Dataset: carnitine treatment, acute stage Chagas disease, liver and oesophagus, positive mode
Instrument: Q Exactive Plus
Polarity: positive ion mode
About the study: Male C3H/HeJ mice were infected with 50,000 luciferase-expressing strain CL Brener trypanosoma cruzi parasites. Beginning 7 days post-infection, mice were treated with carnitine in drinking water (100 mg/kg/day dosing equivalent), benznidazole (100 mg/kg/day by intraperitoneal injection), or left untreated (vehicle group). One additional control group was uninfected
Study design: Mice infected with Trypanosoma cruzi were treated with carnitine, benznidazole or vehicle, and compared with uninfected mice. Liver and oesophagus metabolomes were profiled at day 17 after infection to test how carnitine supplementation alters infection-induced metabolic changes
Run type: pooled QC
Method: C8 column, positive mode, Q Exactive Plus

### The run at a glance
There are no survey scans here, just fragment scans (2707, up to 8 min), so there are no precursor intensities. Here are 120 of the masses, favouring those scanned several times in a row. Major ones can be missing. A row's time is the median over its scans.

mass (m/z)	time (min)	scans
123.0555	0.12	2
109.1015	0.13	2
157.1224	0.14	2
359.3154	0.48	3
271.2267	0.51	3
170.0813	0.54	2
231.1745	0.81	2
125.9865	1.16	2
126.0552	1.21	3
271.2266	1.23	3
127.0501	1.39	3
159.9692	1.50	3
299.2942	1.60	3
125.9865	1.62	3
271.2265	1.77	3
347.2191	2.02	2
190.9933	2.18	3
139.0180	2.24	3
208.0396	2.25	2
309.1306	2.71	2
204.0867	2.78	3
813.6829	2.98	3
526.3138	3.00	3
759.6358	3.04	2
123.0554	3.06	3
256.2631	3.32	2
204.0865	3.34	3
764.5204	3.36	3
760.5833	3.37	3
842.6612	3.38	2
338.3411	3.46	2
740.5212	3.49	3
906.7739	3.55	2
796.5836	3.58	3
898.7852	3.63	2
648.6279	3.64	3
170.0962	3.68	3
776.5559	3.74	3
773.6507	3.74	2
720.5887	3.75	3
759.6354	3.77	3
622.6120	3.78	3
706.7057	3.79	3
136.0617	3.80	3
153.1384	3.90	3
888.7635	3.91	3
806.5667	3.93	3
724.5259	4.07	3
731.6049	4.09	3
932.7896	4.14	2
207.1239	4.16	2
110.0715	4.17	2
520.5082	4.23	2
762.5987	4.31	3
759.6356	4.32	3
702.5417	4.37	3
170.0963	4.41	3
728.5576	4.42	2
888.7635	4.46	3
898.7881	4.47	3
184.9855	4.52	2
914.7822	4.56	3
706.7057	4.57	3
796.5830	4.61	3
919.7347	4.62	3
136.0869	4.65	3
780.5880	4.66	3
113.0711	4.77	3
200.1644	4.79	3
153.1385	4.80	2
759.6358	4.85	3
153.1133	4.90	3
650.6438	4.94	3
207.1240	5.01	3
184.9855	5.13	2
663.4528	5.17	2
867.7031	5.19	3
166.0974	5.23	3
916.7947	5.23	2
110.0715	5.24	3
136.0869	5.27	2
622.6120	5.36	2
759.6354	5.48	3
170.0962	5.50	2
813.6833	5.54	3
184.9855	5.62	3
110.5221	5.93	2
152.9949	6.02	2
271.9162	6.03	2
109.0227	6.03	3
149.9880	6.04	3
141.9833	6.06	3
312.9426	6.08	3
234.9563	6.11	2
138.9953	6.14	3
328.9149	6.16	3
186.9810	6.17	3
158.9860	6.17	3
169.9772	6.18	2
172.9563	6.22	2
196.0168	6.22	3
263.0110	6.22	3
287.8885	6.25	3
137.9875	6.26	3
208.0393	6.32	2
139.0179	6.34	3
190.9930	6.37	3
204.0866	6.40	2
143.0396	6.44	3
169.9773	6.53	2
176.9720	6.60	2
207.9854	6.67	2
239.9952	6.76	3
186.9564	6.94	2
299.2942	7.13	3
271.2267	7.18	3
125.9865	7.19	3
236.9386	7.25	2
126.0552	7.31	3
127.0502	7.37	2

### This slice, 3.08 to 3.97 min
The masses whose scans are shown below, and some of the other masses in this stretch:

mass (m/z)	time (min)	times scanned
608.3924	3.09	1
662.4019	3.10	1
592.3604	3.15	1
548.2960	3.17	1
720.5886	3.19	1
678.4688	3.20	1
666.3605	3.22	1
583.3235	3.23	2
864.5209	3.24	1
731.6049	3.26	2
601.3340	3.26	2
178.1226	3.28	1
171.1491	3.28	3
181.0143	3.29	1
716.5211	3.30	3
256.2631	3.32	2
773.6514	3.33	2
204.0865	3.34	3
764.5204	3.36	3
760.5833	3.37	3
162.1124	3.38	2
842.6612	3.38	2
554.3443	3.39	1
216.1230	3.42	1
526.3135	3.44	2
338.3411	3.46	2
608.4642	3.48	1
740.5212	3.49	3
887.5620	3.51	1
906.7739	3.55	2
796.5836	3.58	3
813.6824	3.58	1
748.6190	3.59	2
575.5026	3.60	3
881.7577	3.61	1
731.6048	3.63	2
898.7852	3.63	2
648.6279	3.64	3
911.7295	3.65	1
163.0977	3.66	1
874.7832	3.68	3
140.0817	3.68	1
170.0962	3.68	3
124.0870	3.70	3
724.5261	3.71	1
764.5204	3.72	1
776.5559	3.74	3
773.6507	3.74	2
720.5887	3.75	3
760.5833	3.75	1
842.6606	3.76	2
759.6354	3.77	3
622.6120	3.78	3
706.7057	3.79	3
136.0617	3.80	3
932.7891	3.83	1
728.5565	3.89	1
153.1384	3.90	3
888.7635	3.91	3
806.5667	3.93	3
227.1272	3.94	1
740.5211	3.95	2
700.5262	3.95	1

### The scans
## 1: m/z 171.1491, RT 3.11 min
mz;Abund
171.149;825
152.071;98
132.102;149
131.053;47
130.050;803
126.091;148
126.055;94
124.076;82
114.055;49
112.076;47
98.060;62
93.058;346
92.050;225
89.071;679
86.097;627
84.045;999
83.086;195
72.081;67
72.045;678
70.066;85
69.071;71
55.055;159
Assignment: Ion formula probably C9H19N2O+.
Peak formulas, by exact mass:
- m/z 171.149 precursor
- m/z 126.091 C7H12NO+
- m/z 112.076 C6H10NO+
- m/z 98.060 C5H8NO+
- m/z 93.058 C6H7N+•
- m/z 92.050 C6H6N+
- m/z 89.071 C3H9N2O+
- m/z 86.097 C5H12N+
- m/z 84.045 C4H6NO+
- m/z 83.086 C6H11+
- m/z 72.081 C4H10N+
- m/z 72.045 C3H6NO+
- m/z 70.066 C4H8N+
- m/z 69.071 C5H9+
- m/z 55.055 C4H7+

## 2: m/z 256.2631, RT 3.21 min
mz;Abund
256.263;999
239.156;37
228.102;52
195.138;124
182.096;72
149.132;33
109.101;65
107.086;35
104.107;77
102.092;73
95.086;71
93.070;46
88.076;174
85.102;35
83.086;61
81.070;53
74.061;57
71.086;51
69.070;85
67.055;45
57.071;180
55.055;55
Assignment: The ion is C16H34NO+.
Peak formulas, by exact mass:
- m/z 256.263 precursor
- m/z 109.101 C8H13+
- m/z 107.086 C8H11+
- m/z 104.107 C5H14NO+
- m/z 102.092 C5H12NO+
- m/z 95.086 C7H11+
- m/z 93.070 C7H9+
- m/z 88.076 C4H10NO+
- m/z 85.102 C6H13+
- m/z 83.086 C6H11+
- m/z 81.070 C6H9+
- m/z 74.061 C3H8NO+
- m/z 71.086 C5H11+
- m/z 69.070 C5H9+
- m/z 67.055 C5H7+
- m/z 57.071 C4H9+
- m/z 55.055 C4H7+

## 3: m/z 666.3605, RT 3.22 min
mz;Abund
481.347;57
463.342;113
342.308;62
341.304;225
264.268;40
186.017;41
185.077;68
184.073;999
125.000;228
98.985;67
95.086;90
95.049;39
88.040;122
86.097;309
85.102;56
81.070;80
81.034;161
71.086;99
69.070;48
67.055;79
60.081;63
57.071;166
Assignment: A weak lead: PS 25:2;O2, C31H56NO12P, [M+H]+.
Peak formulas, by exact mass:
- m/z 481.347 C28H50O4P+
- m/z 463.342 C28H47O5+
- m/z 186.017 C3H9NO6P+
- m/z 184.073 C5H15NO4P+
- m/z 125.000 C2H6O4P+
- m/z 98.985 H4O4P+
- m/z 95.086 C7H11+
- m/z 88.040 C3H6NO2+
- m/z 86.097 C5H12N+
- m/z 85.102 C6H13+
- m/z 81.070 C6H9+
- m/z 81.034 C5H5O+
- m/z 71.086 C5H11+
- m/z 69.070 C5H9+
- m/z 67.055 C5H7+
- m/z 60.081 C3H10N+
- m/z 57.071 C4H9+

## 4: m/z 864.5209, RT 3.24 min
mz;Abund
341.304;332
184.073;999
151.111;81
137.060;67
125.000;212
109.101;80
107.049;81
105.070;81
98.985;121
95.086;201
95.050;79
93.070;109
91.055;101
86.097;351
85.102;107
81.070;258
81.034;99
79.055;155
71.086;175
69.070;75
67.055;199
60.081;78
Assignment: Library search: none. Formula: undetermined. Fragments with one fitting formula: 109.101 C8H13+, 107.049 C7H7O+, 105.070 C8H9+, 95.086 C7H11+, 95.050 C6H7O+, 93.070 C7H9+, 91.055 C7H7+, 86.097 C5H12N+, 85.102 C6H13+, 81.070 C6H9+, 81.034 C5H5O+, 79.055 C6H7+, 71.086 C5H11+, 69.070 C5H9+, 67.055 C5H7+.

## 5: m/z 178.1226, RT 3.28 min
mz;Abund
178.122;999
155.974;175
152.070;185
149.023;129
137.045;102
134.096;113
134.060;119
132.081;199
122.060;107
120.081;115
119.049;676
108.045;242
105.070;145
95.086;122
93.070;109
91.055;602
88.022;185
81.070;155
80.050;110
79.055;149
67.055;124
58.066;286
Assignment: The ion is C11H16NO+.
Possible structures for C11H15NO [M+H]+ (probability):
- Phenmetrazine, CC1NCCOC1c1ccccc1 0.14
- not listed 0.86
Peak formulas, by exact mass:
- m/z 178.122 precursor
- m/z 134.096 C9H12N+
- m/z 134.060 C8H8NO+
- m/z 132.081 C9H10N+
- m/z 122.060 C7H8NO+
- m/z 120.081 C8H10N+
- m/z 119.049 C8H7O+
- m/z 108.045 C6H6NO+
- m/z 105.070 C8H9+
- m/z 95.086 C7H11+
- m/z 93.070 C7H9+
- m/z 91.055 C7H7+
- m/z 81.070 C6H9+
- m/z 80.050 C5H6N+
- m/z 79.055 C6H7+
- m/z 67.055 C5H7+
- m/z 58.066 C3H8N+

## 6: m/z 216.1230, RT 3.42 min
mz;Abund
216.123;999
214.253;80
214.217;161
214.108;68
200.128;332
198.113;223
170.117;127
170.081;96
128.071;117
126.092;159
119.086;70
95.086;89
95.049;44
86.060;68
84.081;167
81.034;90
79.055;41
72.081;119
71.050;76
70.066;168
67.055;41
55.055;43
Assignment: The ion is C10H18NO4+.
Peak formulas, by exact mass:
- m/z 216.123 precursor
- m/z 198.113 C10H16NO3+
- m/z 170.117 C9H16NO2+
- m/z 170.081 C8H12NO3+
- m/z 128.071 C6H10NO2+
- m/z 126.092 C7H12NO+
- m/z 119.086 C9H11+
- m/z 95.086 C7H11+
- m/z 95.049 C6H7O+
- m/z 86.060 C4H8NO+
- m/z 84.081 C5H10N+
- m/z 81.034 C5H5O+
- m/z 79.055 C6H7+
- m/z 72.081 C4H10N+
- m/z 71.050 C4H7O+
- m/z 70.066 C4H8N+
- m/z 67.055 C5H7+
- m/z 55.055 C4H7+

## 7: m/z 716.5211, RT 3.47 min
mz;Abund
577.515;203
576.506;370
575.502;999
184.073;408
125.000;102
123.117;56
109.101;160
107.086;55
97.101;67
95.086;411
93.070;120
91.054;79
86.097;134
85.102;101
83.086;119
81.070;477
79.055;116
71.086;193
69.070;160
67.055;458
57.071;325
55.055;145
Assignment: The ion is C39H75NO8P+. Likely class: Glycerophospholipids.
Peak formulas, by exact mass:
- m/z 184.073 C5H15NO4P+
- m/z 125.000 C2H6O4P+
- m/z 123.117 C9H15+
- m/z 109.101 C8H13+
- m/z 107.086 C8H11+
- m/z 97.101 C7H13+
- m/z 95.086 C7H11+
- m/z 93.070 C7H9+
- m/z 91.054 C7H7+
- m/z 86.097 C5H12N+
- m/z 85.102 C6H13+
- m/z 83.086 C6H11+
- m/z 81.070 C6H9+
- m/z 79.055 C6H7+
- m/z 71.086 C5H11+
- m/z 69.070 C5H9+
- m/z 67.055 C5H7+
- m/z 57.071 C4H9+
- m/z 55.055 C4H7+

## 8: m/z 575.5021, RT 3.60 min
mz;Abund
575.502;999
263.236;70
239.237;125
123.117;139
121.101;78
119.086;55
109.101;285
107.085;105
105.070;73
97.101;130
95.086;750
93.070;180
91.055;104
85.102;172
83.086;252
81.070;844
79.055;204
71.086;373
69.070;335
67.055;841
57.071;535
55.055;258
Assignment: The ion is C37H67O4+.
Peak formulas, by exact mass:
- m/z 575.502 precursor
- m/z 239.237 C16H31O+
- m/z 123.117 C9H15+
- m/z 121.101 C9H13+
- m/z 119.086 C9H11+
- m/z 109.101 C8H13+
- m/z 107.085 C8H11+
- m/z 105.070 C8H9+
- m/z 97.101 C7H13+
- m/z 95.086 C7H11+
- m/z 93.070 C7H9+
- m/z 91.055 C7H7+
- m/z 85.102 C6H13+
- m/z 83.086 C6H11+
- m/z 81.070 C6H9+
- m/z 79.055 C6H7+
- m/z 71.086 C5H11+
- m/z 69.070 C5H9+
- m/z 67.055 C5H7+
- m/z 57.071 C4H9+
- m/z 55.055 C4H7+

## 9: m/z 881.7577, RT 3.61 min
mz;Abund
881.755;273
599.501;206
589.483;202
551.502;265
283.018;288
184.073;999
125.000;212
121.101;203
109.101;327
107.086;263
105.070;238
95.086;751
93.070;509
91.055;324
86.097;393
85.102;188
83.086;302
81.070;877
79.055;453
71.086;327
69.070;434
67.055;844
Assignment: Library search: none. Formula: undetermined. Fragments with one fitting formula: 121.101 C9H13+, 109.101 C8H13+, 107.086 C8H11+, 105.070 C8H9+, 95.086 C7H11+, 93.070 C7H9+, 91.055 C7H7+, 86.097 C5H12N+, 85.102 C6H13+, 83.086 C6H11+, 81.070 C6H9+, 79.055 C6H7+, 71.086 C5H11+, 69.070 C5H9+, 67.055 C5H7+. Possible markers: 91.055 (benzyl or tropylium).

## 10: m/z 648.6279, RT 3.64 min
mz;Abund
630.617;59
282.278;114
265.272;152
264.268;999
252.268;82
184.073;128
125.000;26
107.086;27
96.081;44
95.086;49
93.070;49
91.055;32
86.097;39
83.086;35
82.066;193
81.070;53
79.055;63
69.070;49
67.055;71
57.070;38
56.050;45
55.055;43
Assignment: Level 3: Cer 18:1;O2/24:1 | C42H81NO3 | [M+H]+. Double-bond positions are not determined.
Peak formulas, by exact mass:
- m/z 630.617 C42H80NO2+
- m/z 96.081 C6H10N+
- m/z 95.086 C7H11+
- m/z 93.070 C7H9+
- m/z 82.066 C5H8N+
- m/z 81.070 C6H9+
- m/z 79.055 C6H7+
- m/z 69.070 C5H9+
- m/z 67.055 C5H7+
- m/z 56.050 C3H6N+
- m/z 55.055 C4H7+

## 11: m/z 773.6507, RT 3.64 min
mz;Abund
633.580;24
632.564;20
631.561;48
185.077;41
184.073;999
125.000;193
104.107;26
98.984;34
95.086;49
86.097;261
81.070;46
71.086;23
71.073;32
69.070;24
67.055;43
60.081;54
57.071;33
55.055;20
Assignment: Fragments are those of a sphingomyelin. Mass fits SM 39:1;O2, C44H89N2O6P, as [M+H]+. Sum composition; the individual chains are not resolved.
Peak formulas, by exact mass:
- m/z 184.073 C5H15NO4P+
- m/z 125.000 C2H6O4P+
- m/z 95.086 C7H11+
- m/z 86.097 C5H12N+
- m/z 81.070 C6H9+
- m/z 67.055 C5H7+
- m/z 60.081 C3H10N+

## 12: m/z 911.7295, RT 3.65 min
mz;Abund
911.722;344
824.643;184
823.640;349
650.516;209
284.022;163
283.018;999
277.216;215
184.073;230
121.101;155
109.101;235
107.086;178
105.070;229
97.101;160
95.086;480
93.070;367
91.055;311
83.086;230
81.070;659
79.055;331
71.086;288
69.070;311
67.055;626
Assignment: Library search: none. Formula: undetermined. Fragments with one fitting formula: 121.101 C9H13+, 109.101 C8H13+, 107.086 C8H11+, 105.070 C8H9+, 97.101 C7H13+, 95.086 C7H11+, 93.070 C7H9+, 91.055 C7H7+, 83.086 C6H11+, 81.070 C6H9+, 79.055 C6H7+, 71.086 C5H11+, 69.070 C5H9+, 67.055 C5H7+. Possible markers: 91.055 (benzyl or tropylium).

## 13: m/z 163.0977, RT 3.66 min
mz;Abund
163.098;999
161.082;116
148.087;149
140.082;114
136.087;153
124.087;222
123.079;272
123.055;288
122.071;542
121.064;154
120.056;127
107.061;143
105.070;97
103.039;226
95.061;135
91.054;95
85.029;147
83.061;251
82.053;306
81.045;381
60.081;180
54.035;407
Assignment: The ion is C8H11N4+.
Peak formulas, by exact mass:
- m/z 163.098 precursor
- m/z 136.087 C7H10N3+
- m/z 124.087 C6H10N3+
- m/z 123.079 C6H9N3+•
- m/z 122.071 C6H8N3+
- m/z 121.064 C6H7N3+•
- m/z 120.056 C6H6N3+
- m/z 107.061 C6H7N2+
- m/z 95.061 C5H7N2+
- m/z 83.061 C4H7N2+
- m/z 81.045 C4H5N2+
- m/z 54.035 C3H4N+

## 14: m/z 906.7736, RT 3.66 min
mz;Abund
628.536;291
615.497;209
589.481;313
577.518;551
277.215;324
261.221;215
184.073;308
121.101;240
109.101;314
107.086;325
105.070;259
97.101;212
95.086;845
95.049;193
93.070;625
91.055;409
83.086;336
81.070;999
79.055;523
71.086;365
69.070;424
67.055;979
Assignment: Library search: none. Formula: undetermined. Fragments with one fitting formula: 121.101 C9H13+, 109.101 C8H13+, 107.086 C8H11+, 105.070 C8H9+, 97.101 C7H13+, 95.086 C7H11+, 95.049 C6H7O+, 93.070 C7H9+, 91.055 C7H7+, 83.086 C6H11+, 81.070 C6H9+, 79.055 C6H7+, 71.086 C5H11+, 69.070 C5H9+, 67.055 C5H7+. Possible markers: 91.055 (benzyl or tropylium).

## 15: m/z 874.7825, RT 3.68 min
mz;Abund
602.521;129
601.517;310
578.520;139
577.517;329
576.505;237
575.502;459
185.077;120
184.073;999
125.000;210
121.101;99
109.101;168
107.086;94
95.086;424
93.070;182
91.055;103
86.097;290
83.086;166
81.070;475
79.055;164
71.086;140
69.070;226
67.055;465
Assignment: Precursor ion composition C55H104NO6+; no structure assigned.
Peak formulas, by exact mass:
- m/z 121.101 C9H13+
- m/z 109.101 C8H13+
- m/z 107.086 C8H11+
- m/z 95.086 C7H11+
- m/z 93.070 C7H9+
- m/z 91.055 C7H7+
- m/z 86.097 C5H12N+
- m/z 83.086 C6H11+
- m/z 81.070 C6H9+
- m/z 79.055 C6H7+
- m/z 71.086 C5H11+
- m/z 69.070 C5H9+
- m/z 67.055 C5H7+

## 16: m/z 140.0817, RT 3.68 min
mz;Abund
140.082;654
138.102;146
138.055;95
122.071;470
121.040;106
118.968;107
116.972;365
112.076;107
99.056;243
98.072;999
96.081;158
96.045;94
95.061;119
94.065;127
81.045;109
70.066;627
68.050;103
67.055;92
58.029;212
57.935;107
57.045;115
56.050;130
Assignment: C6H10N3O+; most likely C6H9N3O as [M+H]+. No structure assigned.
Peak formulas, by exact mass:
- m/z 140.082 precursor
- m/z 122.071 C6H8N3+
- m/z 99.056 C4H7N2O+
- m/z 98.072 C4H8N3+
- m/z 96.045 C5H6NO+
- m/z 95.061 C5H7N2+
- m/z 81.045 C4H5N2+
- m/z 70.066 C4H8N+
- m/z 68.050 C4H6N+
- m/z 67.055 C5H7+
- m/z 58.029 C2H4NO+
- m/z 57.045 C2H5N2+
- m/z 56.050 C3H6N+

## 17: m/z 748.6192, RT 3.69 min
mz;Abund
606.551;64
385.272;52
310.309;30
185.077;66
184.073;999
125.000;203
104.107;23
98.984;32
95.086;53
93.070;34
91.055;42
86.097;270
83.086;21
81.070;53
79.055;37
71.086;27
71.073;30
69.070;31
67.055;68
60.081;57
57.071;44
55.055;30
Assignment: [M+H]+ of PC O-34:0, C42H86NO7P (rule-based lipid annotation). Sum composition; the individual chains are not resolved.
Peak formulas, by exact mass:
- m/z 385.272 C18H42O6P+
- m/z 184.073 C5H15NO4P+
- m/z 125.000 C2H6O4P+
- m/z 95.086 C7H11+
- m/z 91.055 C7H7+
- m/z 86.097 C5H12N+
- m/z 81.070 C6H9+
- m/z 67.055 C5H7+
- m/z 60.081 C3H10N+
- m/z 57.071 C4H9+

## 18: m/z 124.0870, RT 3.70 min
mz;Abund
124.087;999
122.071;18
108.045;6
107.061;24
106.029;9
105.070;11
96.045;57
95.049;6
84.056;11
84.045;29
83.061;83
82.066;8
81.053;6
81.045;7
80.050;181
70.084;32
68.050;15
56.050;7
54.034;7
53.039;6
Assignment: The ion is C6H10N3+.
Peak formulas, by exact mass:
- m/z 124.087 precursor
- m/z 107.061 C6H7N2+
- m/z 84.056 C3H6N3+
- m/z 83.061 C4H7N2+
- m/z 82.066 C5H8N+
- m/z 80.050 C5H6N+
- m/z 68.050 C4H6N+
- m/z 56.050 C3H6N+

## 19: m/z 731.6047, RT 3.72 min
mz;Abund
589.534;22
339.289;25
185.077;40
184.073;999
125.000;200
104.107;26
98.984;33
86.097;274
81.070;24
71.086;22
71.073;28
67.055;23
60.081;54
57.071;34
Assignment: Lipid: SM 36:1;O2 (C41H83N2O6P, [M+H]+). Sum composition; the individual chains are not resolved.
Peak formulas, by exact mass:
- m/z 184.073 C5H15NO4P+
- m/z 125.000 C2H6O4P+
- m/z 86.097 C5H12N+
- m/z 60.081 C3H10N+

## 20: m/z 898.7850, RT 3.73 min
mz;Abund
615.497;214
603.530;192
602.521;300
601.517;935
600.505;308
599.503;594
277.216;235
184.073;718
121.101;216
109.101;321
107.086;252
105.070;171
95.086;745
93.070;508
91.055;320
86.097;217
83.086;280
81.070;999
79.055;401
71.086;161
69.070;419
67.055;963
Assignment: Formula only (level 4): ion C57H104NO6+; adduct uncertain.
Peak formulas, by exact mass:
- m/z 599.503 C39H67O4+
- m/z 121.101 C9H13+
- m/z 109.101 C8H13+
- m/z 107.086 C8H11+
- m/z 105.070 C8H9+
- m/z 95.086 C7H11+
- m/z 93.070 C7H9+
- m/z 91.055 C7H7+
- m/z 86.097 C5H12N+
- m/z 83.086 C6H11+
- m/z 81.070 C6H9+
- m/z 79.055 C6H7+
- m/z 71.086 C5H11+
- m/z 69.070 C5H9+
- m/z 67.055 C5H7+

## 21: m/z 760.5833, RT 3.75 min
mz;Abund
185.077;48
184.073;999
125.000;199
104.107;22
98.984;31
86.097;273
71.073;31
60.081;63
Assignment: PC 34:1, C42H82NO8P, [M+H]+; phosphatidylcholine by its class-specific fragments.
Peak formulas, by exact mass:
- m/z 184.073 C5H15NO4P+
- m/z 125.000 C2H6O4P+
- m/z 86.097 C5H12N+
- m/z 60.081 C3H10N+

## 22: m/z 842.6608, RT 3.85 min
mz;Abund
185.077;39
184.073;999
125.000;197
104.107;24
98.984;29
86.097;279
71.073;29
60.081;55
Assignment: Fragments are those of a phosphatidylcholine. Mass fits PC 40:2, C48H92NO8P, as [M+H]+.
Peak formulas, by exact mass:
- m/z 184.073 C5H15NO4P+
- m/z 125.000 C2H6O4P+
- m/z 86.097 C5H12N+
- m/z 60.081 C3H10N+

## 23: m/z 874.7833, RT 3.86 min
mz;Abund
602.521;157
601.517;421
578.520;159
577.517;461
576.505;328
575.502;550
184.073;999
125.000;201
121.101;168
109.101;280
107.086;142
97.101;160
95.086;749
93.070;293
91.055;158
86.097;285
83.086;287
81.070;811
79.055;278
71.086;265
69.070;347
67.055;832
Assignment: Formula only (level 4): ion C55H104NO6+; adduct uncertain.
Peak formulas, by exact mass:
- m/z 121.101 C9H13+
- m/z 109.101 C8H13+
- m/z 107.086 C8H11+
- m/z 97.101 C7H13+
- m/z 95.086 C7H11+
- m/z 93.070 C7H9+
- m/z 91.055 C7H7+
- m/z 86.097 C5H12N+
- m/z 83.086 C6H11+
- m/z 81.070 C6H9+
- m/z 79.055 C6H7+
- m/z 71.086 C5H11+
- m/z 69.070 C5H9+
- m/z 67.055 C5H7+

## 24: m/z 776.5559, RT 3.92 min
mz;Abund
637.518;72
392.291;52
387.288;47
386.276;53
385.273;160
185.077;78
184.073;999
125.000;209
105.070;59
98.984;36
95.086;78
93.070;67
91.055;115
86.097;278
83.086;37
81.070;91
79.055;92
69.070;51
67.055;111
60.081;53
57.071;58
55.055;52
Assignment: The ion is C45H79NO7P+.
Peak formulas, by exact mass:
- m/z 637.518 C35H74O7P+
- m/z 385.273 C18H42O6P+
- m/z 184.073 C5H15NO4P+
- m/z 125.000 C2H6O4P+
- m/z 105.070 C8H9+
- m/z 95.086 C7H11+
- m/z 93.070 C7H9+
- m/z 91.055 C7H7+
- m/z 86.097 C5H12N+
- m/z 81.070 C6H9+
- m/z 79.055 C6H7+
- m/z 69.070 C5H9+
- m/z 67.055 C5H7+
- m/z 60.081 C3H10N+
- m/z 57.071 C4H9+
- m/z 55.055 C4H7+

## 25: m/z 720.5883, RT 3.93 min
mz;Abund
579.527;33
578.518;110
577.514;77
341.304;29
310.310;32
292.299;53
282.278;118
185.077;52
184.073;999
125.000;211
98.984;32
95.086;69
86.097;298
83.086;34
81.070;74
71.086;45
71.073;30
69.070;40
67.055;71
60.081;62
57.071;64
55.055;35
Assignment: ether phosphatidylcholine; PC O-32:0; C40H82NO7P; [M+H]+.
Peak formulas, by exact mass:
- m/z 184.073 C5H15NO4P+
- m/z 125.000 C2H6O4P+
- m/z 95.086 C7H11+
- m/z 86.097 C5H12N+
- m/z 81.070 C6H9+
- m/z 71.086 C5H11+
- m/z 69.070 C5H9+
- m/z 67.055 C5H7+
- m/z 60.081 C3H10N+
- m/z 57.071 C4H9+

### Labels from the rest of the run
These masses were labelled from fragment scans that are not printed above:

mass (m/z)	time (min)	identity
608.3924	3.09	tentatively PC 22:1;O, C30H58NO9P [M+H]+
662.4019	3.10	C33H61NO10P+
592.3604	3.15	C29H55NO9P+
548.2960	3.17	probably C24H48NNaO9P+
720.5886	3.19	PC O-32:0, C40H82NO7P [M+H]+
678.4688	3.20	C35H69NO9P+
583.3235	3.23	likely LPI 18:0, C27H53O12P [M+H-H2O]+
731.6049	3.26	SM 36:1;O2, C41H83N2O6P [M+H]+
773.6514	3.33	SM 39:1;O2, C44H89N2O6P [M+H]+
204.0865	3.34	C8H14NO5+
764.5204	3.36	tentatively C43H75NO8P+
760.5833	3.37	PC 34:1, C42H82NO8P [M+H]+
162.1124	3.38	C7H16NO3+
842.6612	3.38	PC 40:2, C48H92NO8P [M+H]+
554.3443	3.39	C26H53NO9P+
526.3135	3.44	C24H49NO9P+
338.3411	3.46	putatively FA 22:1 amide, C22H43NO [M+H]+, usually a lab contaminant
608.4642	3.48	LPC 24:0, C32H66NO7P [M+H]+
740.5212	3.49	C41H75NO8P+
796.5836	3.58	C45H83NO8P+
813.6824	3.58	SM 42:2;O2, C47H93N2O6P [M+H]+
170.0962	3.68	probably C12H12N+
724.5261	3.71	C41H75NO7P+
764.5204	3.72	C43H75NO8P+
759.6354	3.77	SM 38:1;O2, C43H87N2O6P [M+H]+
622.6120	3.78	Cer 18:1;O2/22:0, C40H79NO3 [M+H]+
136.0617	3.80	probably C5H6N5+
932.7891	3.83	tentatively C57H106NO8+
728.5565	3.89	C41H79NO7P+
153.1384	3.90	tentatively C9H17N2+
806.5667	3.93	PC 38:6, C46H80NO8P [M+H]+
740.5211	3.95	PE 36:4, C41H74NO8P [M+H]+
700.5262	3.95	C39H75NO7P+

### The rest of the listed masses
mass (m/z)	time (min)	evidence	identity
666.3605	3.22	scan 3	tentatively PS 25:2;O2, C31H56NO12P [M+H]+
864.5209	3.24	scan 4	unlabelled
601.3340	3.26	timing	probably [M+H]+ of the molecule that gives 583.3235 (likely LPI 18:0)
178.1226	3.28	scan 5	C11H16NO+
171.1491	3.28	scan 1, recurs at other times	tentatively C9H19N2O+ (perhaps background, or a peak's tail)
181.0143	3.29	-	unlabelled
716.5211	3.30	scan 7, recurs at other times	C39H75NO8P+ (perhaps background, or a peak's tail)
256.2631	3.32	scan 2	C16H34NO+
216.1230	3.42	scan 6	C10H18NO4+
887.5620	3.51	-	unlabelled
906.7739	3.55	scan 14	unlabelled
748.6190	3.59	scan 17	PC O-34:0, C42H86NO7P [M+H]+
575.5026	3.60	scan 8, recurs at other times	C37H67O4+ (perhaps background, or a peak's tail)
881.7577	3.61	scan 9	unlabelled
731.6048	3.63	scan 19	SM 36:1;O2, C41H83N2O6P [M+H]+
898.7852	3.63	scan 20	C57H104NO6+
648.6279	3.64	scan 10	Cer 18:1;O2/24:1, C42H81NO3 [M+H]+
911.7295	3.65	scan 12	unlabelled
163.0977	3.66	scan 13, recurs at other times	C8H11N4+ (perhaps background, or a peak's tail)
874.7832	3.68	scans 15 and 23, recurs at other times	C55H104NO6+ (perhaps background, or a peak's tail)
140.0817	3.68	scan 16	probably C6H9N3O [M+H]+
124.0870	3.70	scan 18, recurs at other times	C6H10N3+ (perhaps background, or a peak's tail)
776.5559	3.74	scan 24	C45H79NO7P+
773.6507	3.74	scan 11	SM 39:1;O2, C44H89N2O6P [M+H]+
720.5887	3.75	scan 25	PC O-32:0, C40H82NO7P [M+H]+
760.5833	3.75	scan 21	PC 34:1, C42H82NO8P [M+H]+
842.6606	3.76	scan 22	PC 40:2, C48H92NO8P [M+H]+
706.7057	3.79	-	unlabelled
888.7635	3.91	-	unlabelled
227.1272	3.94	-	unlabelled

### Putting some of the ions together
- At 3.23 min, 2 masses probably come from one molecule, likely LPI 18:0 (C27H53O12P): 583.3235 [M+H-H2O]+ and 601.3340 [M+H]+.